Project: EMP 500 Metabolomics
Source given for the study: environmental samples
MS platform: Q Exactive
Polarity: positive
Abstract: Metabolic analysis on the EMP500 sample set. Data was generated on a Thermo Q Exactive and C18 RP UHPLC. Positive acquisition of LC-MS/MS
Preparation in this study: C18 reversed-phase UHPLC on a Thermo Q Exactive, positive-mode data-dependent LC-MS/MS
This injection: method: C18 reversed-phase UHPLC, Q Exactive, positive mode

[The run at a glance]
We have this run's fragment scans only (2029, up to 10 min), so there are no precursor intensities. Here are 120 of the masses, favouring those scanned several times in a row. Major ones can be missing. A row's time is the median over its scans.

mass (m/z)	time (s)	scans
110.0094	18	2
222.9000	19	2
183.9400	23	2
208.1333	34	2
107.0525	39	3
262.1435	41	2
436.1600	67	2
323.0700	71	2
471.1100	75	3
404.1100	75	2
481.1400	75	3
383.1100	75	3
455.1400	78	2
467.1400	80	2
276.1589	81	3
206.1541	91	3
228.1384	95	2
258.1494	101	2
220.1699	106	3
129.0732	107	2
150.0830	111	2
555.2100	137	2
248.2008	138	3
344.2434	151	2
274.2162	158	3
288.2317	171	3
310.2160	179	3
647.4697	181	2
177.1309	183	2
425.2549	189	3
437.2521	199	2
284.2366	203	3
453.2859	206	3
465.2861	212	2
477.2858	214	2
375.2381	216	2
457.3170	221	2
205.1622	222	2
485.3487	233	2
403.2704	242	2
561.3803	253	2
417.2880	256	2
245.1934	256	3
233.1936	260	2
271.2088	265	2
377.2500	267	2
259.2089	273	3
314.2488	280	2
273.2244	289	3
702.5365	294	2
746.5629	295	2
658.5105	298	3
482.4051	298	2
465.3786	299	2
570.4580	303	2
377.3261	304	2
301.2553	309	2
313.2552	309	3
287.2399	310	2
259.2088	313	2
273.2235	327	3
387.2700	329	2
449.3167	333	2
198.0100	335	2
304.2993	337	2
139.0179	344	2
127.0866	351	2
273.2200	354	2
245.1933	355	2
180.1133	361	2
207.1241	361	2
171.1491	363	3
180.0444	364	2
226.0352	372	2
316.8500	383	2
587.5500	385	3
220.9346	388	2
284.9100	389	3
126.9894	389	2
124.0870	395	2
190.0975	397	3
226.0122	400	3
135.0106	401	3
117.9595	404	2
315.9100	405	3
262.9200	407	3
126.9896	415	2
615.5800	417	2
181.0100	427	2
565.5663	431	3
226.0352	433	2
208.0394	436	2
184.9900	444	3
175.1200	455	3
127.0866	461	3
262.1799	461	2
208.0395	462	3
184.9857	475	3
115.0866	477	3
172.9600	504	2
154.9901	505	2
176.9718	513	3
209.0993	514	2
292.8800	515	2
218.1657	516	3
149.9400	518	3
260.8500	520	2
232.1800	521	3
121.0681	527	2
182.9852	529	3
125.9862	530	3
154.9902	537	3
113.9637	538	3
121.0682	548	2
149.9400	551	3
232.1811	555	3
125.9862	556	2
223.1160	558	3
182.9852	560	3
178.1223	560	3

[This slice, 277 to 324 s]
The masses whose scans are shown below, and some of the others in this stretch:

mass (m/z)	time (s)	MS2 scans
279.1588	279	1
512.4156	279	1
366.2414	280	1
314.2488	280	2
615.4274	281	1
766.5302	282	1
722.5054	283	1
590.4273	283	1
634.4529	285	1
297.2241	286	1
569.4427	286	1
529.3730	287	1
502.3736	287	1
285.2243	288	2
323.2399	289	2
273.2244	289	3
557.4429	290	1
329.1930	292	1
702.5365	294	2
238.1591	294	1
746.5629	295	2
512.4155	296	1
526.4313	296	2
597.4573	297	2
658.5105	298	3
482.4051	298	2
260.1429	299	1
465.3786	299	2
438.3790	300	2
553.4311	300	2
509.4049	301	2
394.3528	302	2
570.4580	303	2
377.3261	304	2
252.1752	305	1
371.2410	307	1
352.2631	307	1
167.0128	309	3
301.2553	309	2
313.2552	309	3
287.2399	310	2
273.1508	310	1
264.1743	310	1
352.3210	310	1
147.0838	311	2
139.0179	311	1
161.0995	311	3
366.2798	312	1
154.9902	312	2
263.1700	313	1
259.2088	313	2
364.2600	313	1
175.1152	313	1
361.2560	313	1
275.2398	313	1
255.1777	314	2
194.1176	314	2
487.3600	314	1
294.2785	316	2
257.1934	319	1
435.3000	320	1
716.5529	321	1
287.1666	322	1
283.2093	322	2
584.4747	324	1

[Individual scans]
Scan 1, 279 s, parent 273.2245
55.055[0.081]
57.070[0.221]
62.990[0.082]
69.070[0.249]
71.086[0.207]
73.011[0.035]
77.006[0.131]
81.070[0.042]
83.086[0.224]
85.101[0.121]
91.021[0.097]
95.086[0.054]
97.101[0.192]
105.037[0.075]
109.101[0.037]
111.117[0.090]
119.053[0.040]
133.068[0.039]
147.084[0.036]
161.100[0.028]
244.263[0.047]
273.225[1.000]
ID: By mass alone: 111.117 C8H15+, 97.101 C7H13+, 85.101 C6H13+, 83.086 C6H11+, 71.086 C5H11+, 69.070 C5H9+, 57.070 C4H9+, 55.055 C4H7+. Candidate ion formulas, none certain: C16H33OS+ 0.37. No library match.

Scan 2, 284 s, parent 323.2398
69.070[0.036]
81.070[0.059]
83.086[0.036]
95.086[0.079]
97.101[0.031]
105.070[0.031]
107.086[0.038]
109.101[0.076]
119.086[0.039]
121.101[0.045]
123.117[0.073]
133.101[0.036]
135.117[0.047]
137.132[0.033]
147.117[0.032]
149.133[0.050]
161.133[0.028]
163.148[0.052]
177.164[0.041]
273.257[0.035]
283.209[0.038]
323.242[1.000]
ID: By mass alone: 163.148 C12H19+, 161.133 C12H17+, 149.133 C11H17+, 147.117 C11H15+, 137.132 C10H17+, 135.117 C10H15+, 133.101 C10H13+, 123.117 C9H15+, 121.101 C9H13+, 119.086 C9H11+, 109.101 C8H13+, 107.086 C8H11+, 105.070 C8H9+, 97.101 C7H13+, 95.086 C7H11+, 83.086 C6H11+, 81.070 C6H9+, 69.070 C5H9+. Candidate ion formulas, none certain: C20H35OS+ 0.32. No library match.

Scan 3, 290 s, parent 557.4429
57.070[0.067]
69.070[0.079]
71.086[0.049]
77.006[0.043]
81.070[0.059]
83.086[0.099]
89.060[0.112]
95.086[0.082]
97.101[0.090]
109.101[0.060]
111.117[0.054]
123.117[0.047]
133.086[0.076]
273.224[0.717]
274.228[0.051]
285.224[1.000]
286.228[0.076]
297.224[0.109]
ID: By mass alone: 111.117 C8H15+, 109.101 C8H13+, 97.101 C7H13+, 95.086 C7H11+, 89.060 C4H9O2+, 83.086 C6H11+, 81.070 C6H9+, 69.070 C5H9+, 57.070 C4H9+. Candidate ion formulas, none certain: C33H65O2S2+ 0.12. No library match.

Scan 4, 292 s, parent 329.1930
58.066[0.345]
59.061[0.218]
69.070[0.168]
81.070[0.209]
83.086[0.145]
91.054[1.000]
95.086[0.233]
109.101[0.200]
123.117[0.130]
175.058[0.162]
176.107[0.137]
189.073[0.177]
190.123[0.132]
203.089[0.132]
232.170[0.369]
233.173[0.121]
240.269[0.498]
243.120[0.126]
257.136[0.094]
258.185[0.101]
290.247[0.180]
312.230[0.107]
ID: By mass alone: 123.117 C9H15+, 109.101 C8H13+, 95.086 C7H11+, 91.054 C7H7+, 83.086 C6H11+, 81.070 C6H9+, 69.070 C5H9+, 59.061 C2H7N2+, 58.066 C3H8N+. Possible markers: 91.054 (benzyl or tropylium). No formula scored well. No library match.

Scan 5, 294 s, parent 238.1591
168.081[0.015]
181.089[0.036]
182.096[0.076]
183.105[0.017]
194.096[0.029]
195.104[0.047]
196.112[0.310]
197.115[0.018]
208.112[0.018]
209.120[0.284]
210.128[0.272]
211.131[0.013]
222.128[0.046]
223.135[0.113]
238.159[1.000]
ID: Composition C17H20N+; not identified further. Confidence 1.00.
Peak assignments: 168.081 C12H10N+ (loss of C5H10) | 181.089 C13H11N+• | 182.096 C13H12N+ (loss of C4H8) | 194.096 C14H12N+ (loss of C3H8) | 195.104 C14H13N+• | 196.112 C14H14N+ (loss of C3H6) | 208.112 C15H14N+ (loss of C2H6) | 209.120 C15H15N+• | 210.128 C15H16N+ (loss of C2H4) | 222.128 C16H16N+ (loss of CH4) | 223.135 C16H17N+• | 238.159 C17H20N+ (precursor)

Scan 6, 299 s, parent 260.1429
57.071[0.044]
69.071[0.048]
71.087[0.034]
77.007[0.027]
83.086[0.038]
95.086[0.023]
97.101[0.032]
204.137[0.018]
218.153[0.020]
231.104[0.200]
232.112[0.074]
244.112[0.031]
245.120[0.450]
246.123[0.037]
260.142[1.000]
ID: Ion C19H18N+, likely [M+H]+ of C19H17N; structure open. Confidence 0.94.
Peak assignments: 83.086 C6H11+ | 95.086 C7H11+ | 231.104 C17H13N+• | 232.112 C17H14N+ (loss of C2H4) | 244.112 C18H14N+ (loss of CH4) | 245.120 C18H15N+• | 260.142 C19H18N+ (precursor)

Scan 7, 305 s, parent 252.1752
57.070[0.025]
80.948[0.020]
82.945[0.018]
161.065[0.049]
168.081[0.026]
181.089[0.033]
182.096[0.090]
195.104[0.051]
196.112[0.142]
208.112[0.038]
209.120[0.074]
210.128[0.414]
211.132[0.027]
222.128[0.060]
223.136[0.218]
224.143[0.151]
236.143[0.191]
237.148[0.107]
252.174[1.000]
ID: Ion C18H22N+, likely [M+H]+ of C18H21N; structure open. Confidence 0.94.
Peak assignments: 57.070 C4H9+ | 168.081 C12H10N+ (loss of C6H12) | 182.096 C13H12N+ (loss of C5H10) | 195.104 C14H13N+• | 196.112 C14H14N+ (loss of C4H8) | 208.112 C15H14N+ (loss of C3H8) | 209.120 C15H15N+• | 210.128 C15H16N+ (loss of C3H6) | 222.128 C16H16N+ (loss of C2H6) | 223.136 C16H17N+• | 224.143 C16H18N+ (loss of C2H4) | 236.143 C17H18N+ (loss of CH4) | 252.174 C18H22N+ (precursor)

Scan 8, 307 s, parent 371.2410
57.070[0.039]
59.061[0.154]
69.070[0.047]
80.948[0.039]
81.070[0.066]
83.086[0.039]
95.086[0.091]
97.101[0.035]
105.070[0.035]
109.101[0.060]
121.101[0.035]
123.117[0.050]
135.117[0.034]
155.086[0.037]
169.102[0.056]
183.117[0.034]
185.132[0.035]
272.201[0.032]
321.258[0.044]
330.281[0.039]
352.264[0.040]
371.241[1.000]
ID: By mass alone: 169.102 C13H13+, 155.086 C12H11+, 135.117 C10H15+, 123.117 C9H15+, 121.101 C9H13+, 109.101 C8H13+, 105.070 C8H9+, 97.101 C7H13+, 95.086 C7H11+, 83.086 C6H11+, 81.070 C6H9+, 69.070 C5H9+, 59.061 C2H7N2+, 57.070 C4H9+. No formula scored well. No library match.

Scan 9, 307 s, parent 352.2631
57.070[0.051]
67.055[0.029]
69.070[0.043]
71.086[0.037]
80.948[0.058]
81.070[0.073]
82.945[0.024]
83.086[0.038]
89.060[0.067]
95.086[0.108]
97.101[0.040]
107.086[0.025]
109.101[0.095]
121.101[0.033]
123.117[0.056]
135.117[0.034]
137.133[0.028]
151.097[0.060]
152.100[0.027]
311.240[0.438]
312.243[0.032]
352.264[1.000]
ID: By mass alone: 137.133 C10H17+, 135.117 C10H15+, 123.117 C9H15+, 121.101 C9H13+, 109.101 C8H13+, 107.086 C8H11+, 97.101 C7H13+, 95.086 C7H11+, 89.060 C4H9O2+, 83.086 C6H11+, 81.070 C6H9+, 71.086 C5H11+, 69.070 C5H9+, 67.055 C5H7+, 57.070 C4H9+. Possible markers: 89.060 (polyethylene glycol unit). No formula scored well. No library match.

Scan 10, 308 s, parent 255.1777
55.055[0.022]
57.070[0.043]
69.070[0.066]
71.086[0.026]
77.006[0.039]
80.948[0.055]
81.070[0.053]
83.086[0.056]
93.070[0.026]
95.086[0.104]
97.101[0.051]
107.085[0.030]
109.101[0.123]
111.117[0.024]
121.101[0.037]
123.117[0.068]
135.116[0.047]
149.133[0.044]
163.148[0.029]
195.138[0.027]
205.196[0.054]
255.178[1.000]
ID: Best ion formula, uncertain: C15H27OS+. Confidence 0.53.
Peak assignments: 55.055 C4H7+ | 57.070 C4H9+ | 69.070 C5H9+ | 71.086 C5H11+ | 77.006 C2H5OS+ | 81.070 C6H9+ | 83.086 C6H11+ | 93.070 C7H9+ | 95.086 C7H11+ | 97.101 C7H13+ | 107.085 C8H11+ | 109.101 C8H13+ | 111.117 C8H15+ | 121.101 C9H13+ | 123.117 C9H15+ | 135.116 C10H15+ | 149.133 C11H17+ | 163.148 C12H19+ (loss of C3H8OS) | 205.196 C15H25+ (loss of H2OS) | 255.178 C15H27OS+ (precursor)

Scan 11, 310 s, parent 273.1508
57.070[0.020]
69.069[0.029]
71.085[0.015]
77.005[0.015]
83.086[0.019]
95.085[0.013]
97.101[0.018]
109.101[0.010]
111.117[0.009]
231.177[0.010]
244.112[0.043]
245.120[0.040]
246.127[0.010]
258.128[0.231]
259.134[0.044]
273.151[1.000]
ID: Best ion formula, uncertain: C15H18FN4+. This scan alone may not settle the call. Confidence 0.71.
Peak assignments: 57.070 C4H9+ | 69.069 C5H9+ | 71.085 C5H11+ | 83.086 C6H11+ | 95.085 C7H11+ | 97.101 C7H13+ | 109.101 C8H13+ | 111.117 C8H15+ | 244.112 C13H13FN4+• | 245.120 C13H14FN4+ (loss of C2H4) | 258.128 C14H15FN4+• | 259.134 C14H16FN4+ (loss of CH2) | 273.151 C15H18FN4+ (precursor)

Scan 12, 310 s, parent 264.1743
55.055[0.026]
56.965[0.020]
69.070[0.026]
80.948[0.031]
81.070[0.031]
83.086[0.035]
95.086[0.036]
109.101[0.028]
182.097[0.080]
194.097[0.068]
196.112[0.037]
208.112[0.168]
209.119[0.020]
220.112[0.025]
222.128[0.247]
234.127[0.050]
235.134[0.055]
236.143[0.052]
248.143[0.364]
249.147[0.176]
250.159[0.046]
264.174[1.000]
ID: Ion C19H22N+, likely [M+H]+ of C19H21N; structure open. Confidence 0.93.
Peak assignments: 55.055 C4H7+ | 69.070 C5H9+ | 81.070 C6H9+ | 83.086 C6H11+ | 95.086 C7H11+ | 109.101 C8H13+ | 182.097 C13H12N+ (loss of C6H10) | 194.097 C14H12N+ (loss of C5H10) | 196.112 C14H14N+ (loss of C5H8) | 208.112 C15H14N+ (loss of C4H8) | 220.112 C16H14N+ (loss of C3H8) | 222.128 C16H16N+ (loss of C3H6) | 234.127 C17H16N+ (loss of C2H6) | 235.134 C17H17N+• | 236.143 C17H18N+ (loss of C2H4) | 248.143 C18H18N+ (loss of CH4) | 250.159 C18H20N+ (loss of CH2) | 264.174 C19H22N+ (precursor)

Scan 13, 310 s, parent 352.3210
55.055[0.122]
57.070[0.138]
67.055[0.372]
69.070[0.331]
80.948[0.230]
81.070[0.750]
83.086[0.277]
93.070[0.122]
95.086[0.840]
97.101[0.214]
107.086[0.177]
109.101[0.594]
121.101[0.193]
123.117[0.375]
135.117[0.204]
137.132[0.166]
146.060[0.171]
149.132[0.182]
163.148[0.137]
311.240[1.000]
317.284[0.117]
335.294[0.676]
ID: Composition C22H42NO2+; not identified further. Confidence 1.00.
Peak assignments: 55.055 C4H7+ | 57.070 C4H9+ | 67.055 C5H7+ | 69.070 C5H9+ | 81.070 C6H9+ | 83.086 C6H11+ | 93.070 C7H9+ | 95.086 C7H11+ | 97.101 C7H13+ | 107.086 C8H11+ | 109.101 C8H13+ | 121.101 C9H13+ | 123.117 C9H15+ | 135.117 C10H15+ | 137.132 C10H17+ | 149.132 C11H17+ | 163.148 C12H19+ | 317.284 C22H37O+ (loss of H2O + NH3) | 335.294 C22H39O2+ (loss of NH3)

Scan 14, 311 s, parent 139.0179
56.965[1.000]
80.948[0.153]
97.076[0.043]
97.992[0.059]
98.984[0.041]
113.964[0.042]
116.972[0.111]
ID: Reads as inorganic or metal-containing ion. Confidence 0.80.

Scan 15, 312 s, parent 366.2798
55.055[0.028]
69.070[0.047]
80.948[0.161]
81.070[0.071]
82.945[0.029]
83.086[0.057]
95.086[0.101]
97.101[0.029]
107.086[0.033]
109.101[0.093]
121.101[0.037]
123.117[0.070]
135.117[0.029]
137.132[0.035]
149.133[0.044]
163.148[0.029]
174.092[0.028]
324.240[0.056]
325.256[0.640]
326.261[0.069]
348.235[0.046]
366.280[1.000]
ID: By mass alone: 149.133 C11H17+, 137.132 C10H17+, 123.117 C9H15+, 121.101 C9H13+, 109.101 C8H13+, 107.086 C8H11+, 95.086 C7H11+, 83.086 C6H11+, 81.070 C6H9+, 69.070 C5H9+. No formula scored well. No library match.

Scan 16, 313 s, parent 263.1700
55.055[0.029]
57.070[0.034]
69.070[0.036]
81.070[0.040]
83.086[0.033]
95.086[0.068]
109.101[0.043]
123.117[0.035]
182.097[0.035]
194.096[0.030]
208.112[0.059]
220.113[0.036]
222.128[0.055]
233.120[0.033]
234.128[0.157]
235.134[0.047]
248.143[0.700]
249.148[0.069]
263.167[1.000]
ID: No formula scored well. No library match.

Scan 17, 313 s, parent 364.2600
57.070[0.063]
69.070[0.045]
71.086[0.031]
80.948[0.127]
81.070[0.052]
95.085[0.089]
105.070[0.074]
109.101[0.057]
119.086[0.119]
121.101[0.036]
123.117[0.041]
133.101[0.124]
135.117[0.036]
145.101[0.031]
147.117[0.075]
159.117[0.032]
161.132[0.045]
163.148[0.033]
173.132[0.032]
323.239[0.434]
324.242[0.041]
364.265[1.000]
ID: By mass alone: 173.132 C13H17+, 163.148 C12H19+, 161.132 C12H17+, 159.117 C12H15+, 147.117 C11H15+, 145.101 C11H13+, 135.117 C10H15+, 133.101 C10H13+, 123.117 C9H15+, 121.101 C9H13+, 119.086 C9H11+, 109.101 C8H13+, 105.070 C8H9+, 95.085 C7H11+, 81.070 C6H9+, 71.086 C5H11+, 69.070 C5H9+, 57.070 C4H9+. No formula scored well. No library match.

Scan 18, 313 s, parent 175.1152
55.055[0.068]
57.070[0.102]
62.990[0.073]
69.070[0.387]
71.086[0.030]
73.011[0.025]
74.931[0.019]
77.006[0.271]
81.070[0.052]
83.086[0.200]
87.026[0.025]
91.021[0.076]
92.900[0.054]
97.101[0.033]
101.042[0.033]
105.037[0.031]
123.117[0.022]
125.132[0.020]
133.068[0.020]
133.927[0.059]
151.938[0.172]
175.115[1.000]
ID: Best ion formula, uncertain: C9H19OS+. Confidence 0.55.
Peak assignments: 55.055 C4H7+ | 57.070 C4H9+ | 62.990 CH3OS+ | 69.070 C5H9+ | 71.086 C5H11+ | 73.011 C3H5S+ | 77.006 C2H5OS+ (loss of C7H14) | 81.070 C6H9+ | 83.086 C6H11+ (loss of C3H8OS) | 87.026 C4H7S+ (loss of C5H12O) | 91.021 C3H7OS+ (loss of C6H12) | 97.101 C7H13+ (loss of C2H6OS) | 101.042 C5H9S+ (loss of C4H10O) | 105.037 C4H9OS+ (loss of C5H10) | 123.117 C9H15+ | 125.132 C9H17+ (loss of H2OS) | 133.068 C6H13OS+ (loss of C3H6) | 175.115 C9H19OS+ (precursor)
Structure candidates for C9H18OS [M+H]+, most likely first: CCCCCCCCC=S=O (in silico) (0.13) | something else (0.87)

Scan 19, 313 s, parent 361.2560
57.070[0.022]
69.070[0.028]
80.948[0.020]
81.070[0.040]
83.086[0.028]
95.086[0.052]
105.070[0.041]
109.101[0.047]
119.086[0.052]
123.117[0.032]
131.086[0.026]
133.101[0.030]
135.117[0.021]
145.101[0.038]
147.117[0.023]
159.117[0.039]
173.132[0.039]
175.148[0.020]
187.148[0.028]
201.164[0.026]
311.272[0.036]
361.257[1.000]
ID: By mass alone: 173.132 C13H17+, 159.117 C12H15+, 147.117 C11H15+, 145.101 C11H13+, 135.117 C10H15+, 133.101 C10H13+, 131.086 C10H11+, 123.117 C9H15+, 119.086 C9H11+, 109.101 C8H13+, 105.070 C8H9+, 95.086 C7H11+, 83.086 C6H11+, 81.070 C6H9+, 69.070 C5H9+, 57.070 C4H9+. Candidate ion formulas, none certain: C23H37OS+ 0.37. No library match.

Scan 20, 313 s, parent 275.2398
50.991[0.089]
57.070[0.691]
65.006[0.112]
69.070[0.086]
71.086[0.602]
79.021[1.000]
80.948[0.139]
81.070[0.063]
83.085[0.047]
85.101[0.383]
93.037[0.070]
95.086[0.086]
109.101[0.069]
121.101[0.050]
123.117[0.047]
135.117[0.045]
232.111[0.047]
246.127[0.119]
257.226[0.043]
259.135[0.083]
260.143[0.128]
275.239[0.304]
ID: Ion C16H35OS+, likely [M+H]+ of C16H34OS; structure open. Confidence 0.84.
Peak assignments: 50.991 H3OS+ | 57.070 C4H9+ | 65.006 CH5OS+ | 69.070 C5H9+ | 71.086 C5H11+ | 79.021 C2H7OS+ | 81.070 C6H9+ | 83.085 C6H11+ | 85.101 C6H13+ | 93.037 C3H9OS+ | 95.086 C7H11+ | 109.101 C8H13+ | 123.117 C9H15+ | 275.239 C16H35OS+ (precursor)

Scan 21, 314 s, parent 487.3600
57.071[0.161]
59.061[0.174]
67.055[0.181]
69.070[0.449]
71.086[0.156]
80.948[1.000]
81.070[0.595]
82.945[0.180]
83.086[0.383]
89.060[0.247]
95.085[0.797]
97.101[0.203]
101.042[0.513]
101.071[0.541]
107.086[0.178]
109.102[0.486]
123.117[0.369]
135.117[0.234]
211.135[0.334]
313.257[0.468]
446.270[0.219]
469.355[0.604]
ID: By mass alone: 135.117 C10H15+, 123.117 C9H15+, 109.102 C8H13+, 107.086 C8H11+, 101.071 C4H9N2O+, 97.101 C7H13+, 95.085 C7H11+, 89.060 C4H9O2+, 83.086 C6H11+, 81.070 C6H9+, 71.086 C5H11+, 69.070 C5H9+, 67.055 C5H7+, 59.061 C2H7N2+, 57.071 C4H9+. Possible markers: 89.060 (polyethylene glycol unit). No formula scored well. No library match.

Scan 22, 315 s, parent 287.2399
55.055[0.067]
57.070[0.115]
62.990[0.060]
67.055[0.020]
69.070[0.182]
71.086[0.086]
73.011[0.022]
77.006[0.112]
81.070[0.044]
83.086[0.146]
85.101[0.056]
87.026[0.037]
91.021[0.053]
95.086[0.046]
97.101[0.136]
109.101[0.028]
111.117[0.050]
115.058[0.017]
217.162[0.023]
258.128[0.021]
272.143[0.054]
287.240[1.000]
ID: By mass alone: 111.117 C8H15+, 97.101 C7H13+, 85.101 C6H13+, 83.086 C6H11+, 81.070 C6H9+, 71.086 C5H11+, 69.070 C5H9+, 67.055 C5H7+, 57.070 C4H9+, 55.055 C4H7+. Candidate ion formulas, none certain: C17H35OS+ 0.38. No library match.

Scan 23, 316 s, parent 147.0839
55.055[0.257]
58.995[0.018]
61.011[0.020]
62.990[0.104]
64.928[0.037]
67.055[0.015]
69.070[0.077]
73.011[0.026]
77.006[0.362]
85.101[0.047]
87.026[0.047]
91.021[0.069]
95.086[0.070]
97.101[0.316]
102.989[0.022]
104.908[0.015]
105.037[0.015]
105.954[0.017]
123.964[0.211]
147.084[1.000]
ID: Ion C7H15OS+, likely [M+H]+ of C7H14OS; structure open. Confidence 0.84.
Peak assignments: 55.055 C4H7+ (loss of C3H8OS) | 58.995 C2H3S+ (loss of C5H12O) | 61.011 C2H5S+ (loss of C5H10O) | 62.990 CH3OS+ (loss of C6H12) | 67.055 C5H7+ | 69.070 C5H9+ (loss of C2H6OS) | 73.011 C3H5S+ (loss of C4H10O) | 77.006 C2H5OS+ (loss of C5H10) | 85.101 C6H13+ (loss of CH2OS) | 87.026 C4H7S+ (loss of C3H8O) | 91.021 C3H7OS+ (loss of C4H8) | 95.086 C7H11+ | 97.101 C7H13+ (loss of H2OS) | 105.037 C4H9OS+ (loss of C3H6) | 147.084 C7H15OS+ (precursor)

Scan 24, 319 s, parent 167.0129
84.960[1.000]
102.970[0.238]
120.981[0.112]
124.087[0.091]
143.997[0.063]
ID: Reads as inorganic or metal-containing ion. Confidence 0.80.

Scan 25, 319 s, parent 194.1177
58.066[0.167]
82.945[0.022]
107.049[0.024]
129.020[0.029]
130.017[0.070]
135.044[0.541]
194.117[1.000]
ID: Ion C11H16NO2+, likely [M]+ of C11H16NO2; structure open. Confidence 0.85.
Peak assignments: 58.066 C3H8N+ | 107.049 C7H7O+ (loss of C4H9NO) | 135.044 C8H7O2+ (loss of C3H9N) | 194.117 C11H16NO2+ (precursor)
Structure candidates for C11H16NO2 [M]+, most likely first: (4-carboxyphenyl)methyl-trimethylazanium, C[N+](C)(C)Cc1ccc(C(=O)O)cc1 (0.57) | (3-carboxyphenyl)methyl-trimethylazanium, C[N+](C)(C)Cc1cccc(C(=O)O)c1 (0.06) | something else (0.37)

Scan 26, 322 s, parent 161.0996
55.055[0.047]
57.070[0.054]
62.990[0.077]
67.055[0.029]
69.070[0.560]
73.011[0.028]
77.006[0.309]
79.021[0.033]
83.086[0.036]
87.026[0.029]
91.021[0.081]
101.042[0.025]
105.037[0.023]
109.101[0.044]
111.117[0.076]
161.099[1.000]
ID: Ion C8H17OS+, likely [M+H]+ of C8H16OS; structure open. Confidence 0.85.
Peak assignments: 55.055 C4H7+ | 57.070 C4H9+ | 62.990 CH3OS+ (loss of C7H14) | 67.055 C5H7+ | 69.070 C5H9+ (loss of C3H8OS) | 73.011 C3H5S+ (loss of C5H12O) | 77.006 C2H5OS+ (loss of C6H12) | 79.021 C2H7OS+ (loss of C6H10) | 83.086 C6H11+ (loss of C2H6OS) | 87.026 C4H7S+ (loss of C4H10O) | 91.021 C3H7OS+ (loss of C5H10) | 101.042 C5H9S+ (loss of C3H8O) | 105.037 C4H9OS+ (loss of C4H8) | 109.101 C8H13+ | 111.117 C8H15+ (loss of H2OS) | 161.099 C8H17OS+ (precursor)
Structure candidates for C8H16OS [M+H]+, most likely first: 1-sulfinyloctane, CCCCCCCC=S=O (0.22) | 3-butyl-1-oxido-2,3,4,5-tetrahydrothiophen-1-ium, CCCCC1CC[S+]([O-])C1 (0.04) | 2,4,6-trimethylthiane 1-oxide, CC1CC(C)S(=O)C(C)C1 (0.04) | something else (0.70)

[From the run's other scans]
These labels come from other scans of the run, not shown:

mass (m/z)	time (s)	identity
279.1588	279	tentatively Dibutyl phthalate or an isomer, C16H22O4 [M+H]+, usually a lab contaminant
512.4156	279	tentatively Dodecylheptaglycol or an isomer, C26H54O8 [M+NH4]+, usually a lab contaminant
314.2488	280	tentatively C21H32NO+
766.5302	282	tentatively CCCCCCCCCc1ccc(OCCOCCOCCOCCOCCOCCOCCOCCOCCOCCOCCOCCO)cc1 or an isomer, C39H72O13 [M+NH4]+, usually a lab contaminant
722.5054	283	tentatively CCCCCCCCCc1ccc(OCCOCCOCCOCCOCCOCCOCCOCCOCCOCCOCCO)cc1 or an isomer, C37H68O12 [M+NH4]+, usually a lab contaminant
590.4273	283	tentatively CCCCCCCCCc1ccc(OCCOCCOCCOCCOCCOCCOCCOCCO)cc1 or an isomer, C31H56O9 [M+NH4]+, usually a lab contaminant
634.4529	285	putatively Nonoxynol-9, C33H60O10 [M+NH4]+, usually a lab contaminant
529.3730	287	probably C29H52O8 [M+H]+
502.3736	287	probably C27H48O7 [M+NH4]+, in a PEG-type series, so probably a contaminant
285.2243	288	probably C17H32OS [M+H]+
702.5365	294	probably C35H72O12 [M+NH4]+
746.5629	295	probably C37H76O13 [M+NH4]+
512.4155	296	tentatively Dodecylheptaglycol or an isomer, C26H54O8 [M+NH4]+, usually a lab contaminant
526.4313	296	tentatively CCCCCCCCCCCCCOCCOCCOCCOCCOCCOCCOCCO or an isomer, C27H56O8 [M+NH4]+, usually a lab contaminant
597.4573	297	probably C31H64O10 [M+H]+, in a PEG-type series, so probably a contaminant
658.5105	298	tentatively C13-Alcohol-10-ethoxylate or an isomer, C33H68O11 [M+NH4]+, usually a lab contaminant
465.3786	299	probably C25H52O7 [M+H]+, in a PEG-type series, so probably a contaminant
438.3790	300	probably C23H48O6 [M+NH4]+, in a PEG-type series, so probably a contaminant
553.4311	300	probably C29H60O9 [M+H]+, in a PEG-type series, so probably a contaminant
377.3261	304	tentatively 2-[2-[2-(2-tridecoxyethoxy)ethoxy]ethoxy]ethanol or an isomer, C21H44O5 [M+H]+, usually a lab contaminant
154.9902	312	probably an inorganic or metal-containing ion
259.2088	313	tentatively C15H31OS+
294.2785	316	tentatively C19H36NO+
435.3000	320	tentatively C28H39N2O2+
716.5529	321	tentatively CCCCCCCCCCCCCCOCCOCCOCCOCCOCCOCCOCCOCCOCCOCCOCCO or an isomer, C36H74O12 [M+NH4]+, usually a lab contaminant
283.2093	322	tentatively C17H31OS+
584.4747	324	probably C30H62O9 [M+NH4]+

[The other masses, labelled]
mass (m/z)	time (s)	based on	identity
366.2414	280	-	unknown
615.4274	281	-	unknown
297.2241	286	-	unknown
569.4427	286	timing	probably [2M+H]+ of the molecule that gives 285.2243 (C17H32OS)
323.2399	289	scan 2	unknown
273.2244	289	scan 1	unknown
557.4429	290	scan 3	unknown
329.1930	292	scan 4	unknown
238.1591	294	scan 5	C17H20N+
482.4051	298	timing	probably [M+NH4]+ of the molecule that gives 465.3786 (C25H52O7), in a PEG-type series, so probably a contaminant
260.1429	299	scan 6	probably C19H17N [M+H]+
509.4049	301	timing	probably [M+H]+ of the molecule that gives 526.4313 (tentatively CCCCCCCCCCCCCOCCOCCOCCOCCOCCOCCOCCO or an isomer), usually a lab contaminant
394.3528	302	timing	probably [M+NH4]+ of the molecule that gives 377.3261 (C21H44O5), usually a lab contaminant
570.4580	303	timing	probably [M+NH4]+ of the molecule that gives 553.4311 (C29H60O9), in a PEG-type series, so probably a contaminant
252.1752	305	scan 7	probably C18H21N [M+H]+
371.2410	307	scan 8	unknown
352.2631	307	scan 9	unknown
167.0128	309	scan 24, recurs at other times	probably an inorganic or metal-containing ion (perhaps background, or a peak's tail)
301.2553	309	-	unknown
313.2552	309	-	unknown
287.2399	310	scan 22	unknown
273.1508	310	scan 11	tentatively C15H18FN4+
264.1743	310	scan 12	probably C19H21N [M+H]+
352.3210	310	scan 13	C22H42NO2+
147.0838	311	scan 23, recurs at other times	probably C7H14OS [M+H]+ (perhaps background, or a peak's tail)
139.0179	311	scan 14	probably an inorganic or metal-containing ion
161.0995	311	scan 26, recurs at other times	probably C8H16OS [M+H]+ (perhaps background, or a peak's tail)
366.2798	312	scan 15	unknown
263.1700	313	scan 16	unknown
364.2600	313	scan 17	unknown
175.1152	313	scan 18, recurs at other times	tentatively C9H19OS+ (perhaps background, or a peak's tail)
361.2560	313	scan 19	unknown
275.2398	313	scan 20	probably C16H34OS [M+H]+
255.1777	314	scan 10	tentatively C15H27OS+
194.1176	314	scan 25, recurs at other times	probably C11H16NO2 [M]+ (perhaps background, or a peak's tail)
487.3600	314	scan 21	unknown
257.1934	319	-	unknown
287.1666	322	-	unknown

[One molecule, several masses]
- At 288 s, 2 masses probably come from one molecule, C17H32OS: 285.2243 [M+H]+ and 569.4427 [2M+H]+.
- At 296 s, 2 masses probably come from one molecule, tentatively CCCCCCCCCCCCCOCCOCCOCCOCCOCCOCCOCCO or an isomer (C27H56O8), usually a lab contaminant: 526.4313 [M+NH4]+ and 509.4049 [M+H]+.
- At 299 s, 2 masses probably come from one molecule, C25H52O7, in a PEG-type series, so probably a contaminant: 465.3786 [M+H]+ and 482.4051 [M+NH4]+.
- At 300 s, 2 masses probably come from one molecule, C29H60O9, in a PEG-type series, so probably a contaminant: 553.4311 [M+H]+ and 570.4580 [M+NH4]+.
- At 304 s, 2 masses probably come from one molecule, tentatively 2-[2-[2-(2-tridecoxyethoxy)ethoxy]ethoxy]ethanol or an isomer (C21H44O5), usually a lab contaminant: 377.3261 [M+H]+ and 394.3528 [M+NH4]+.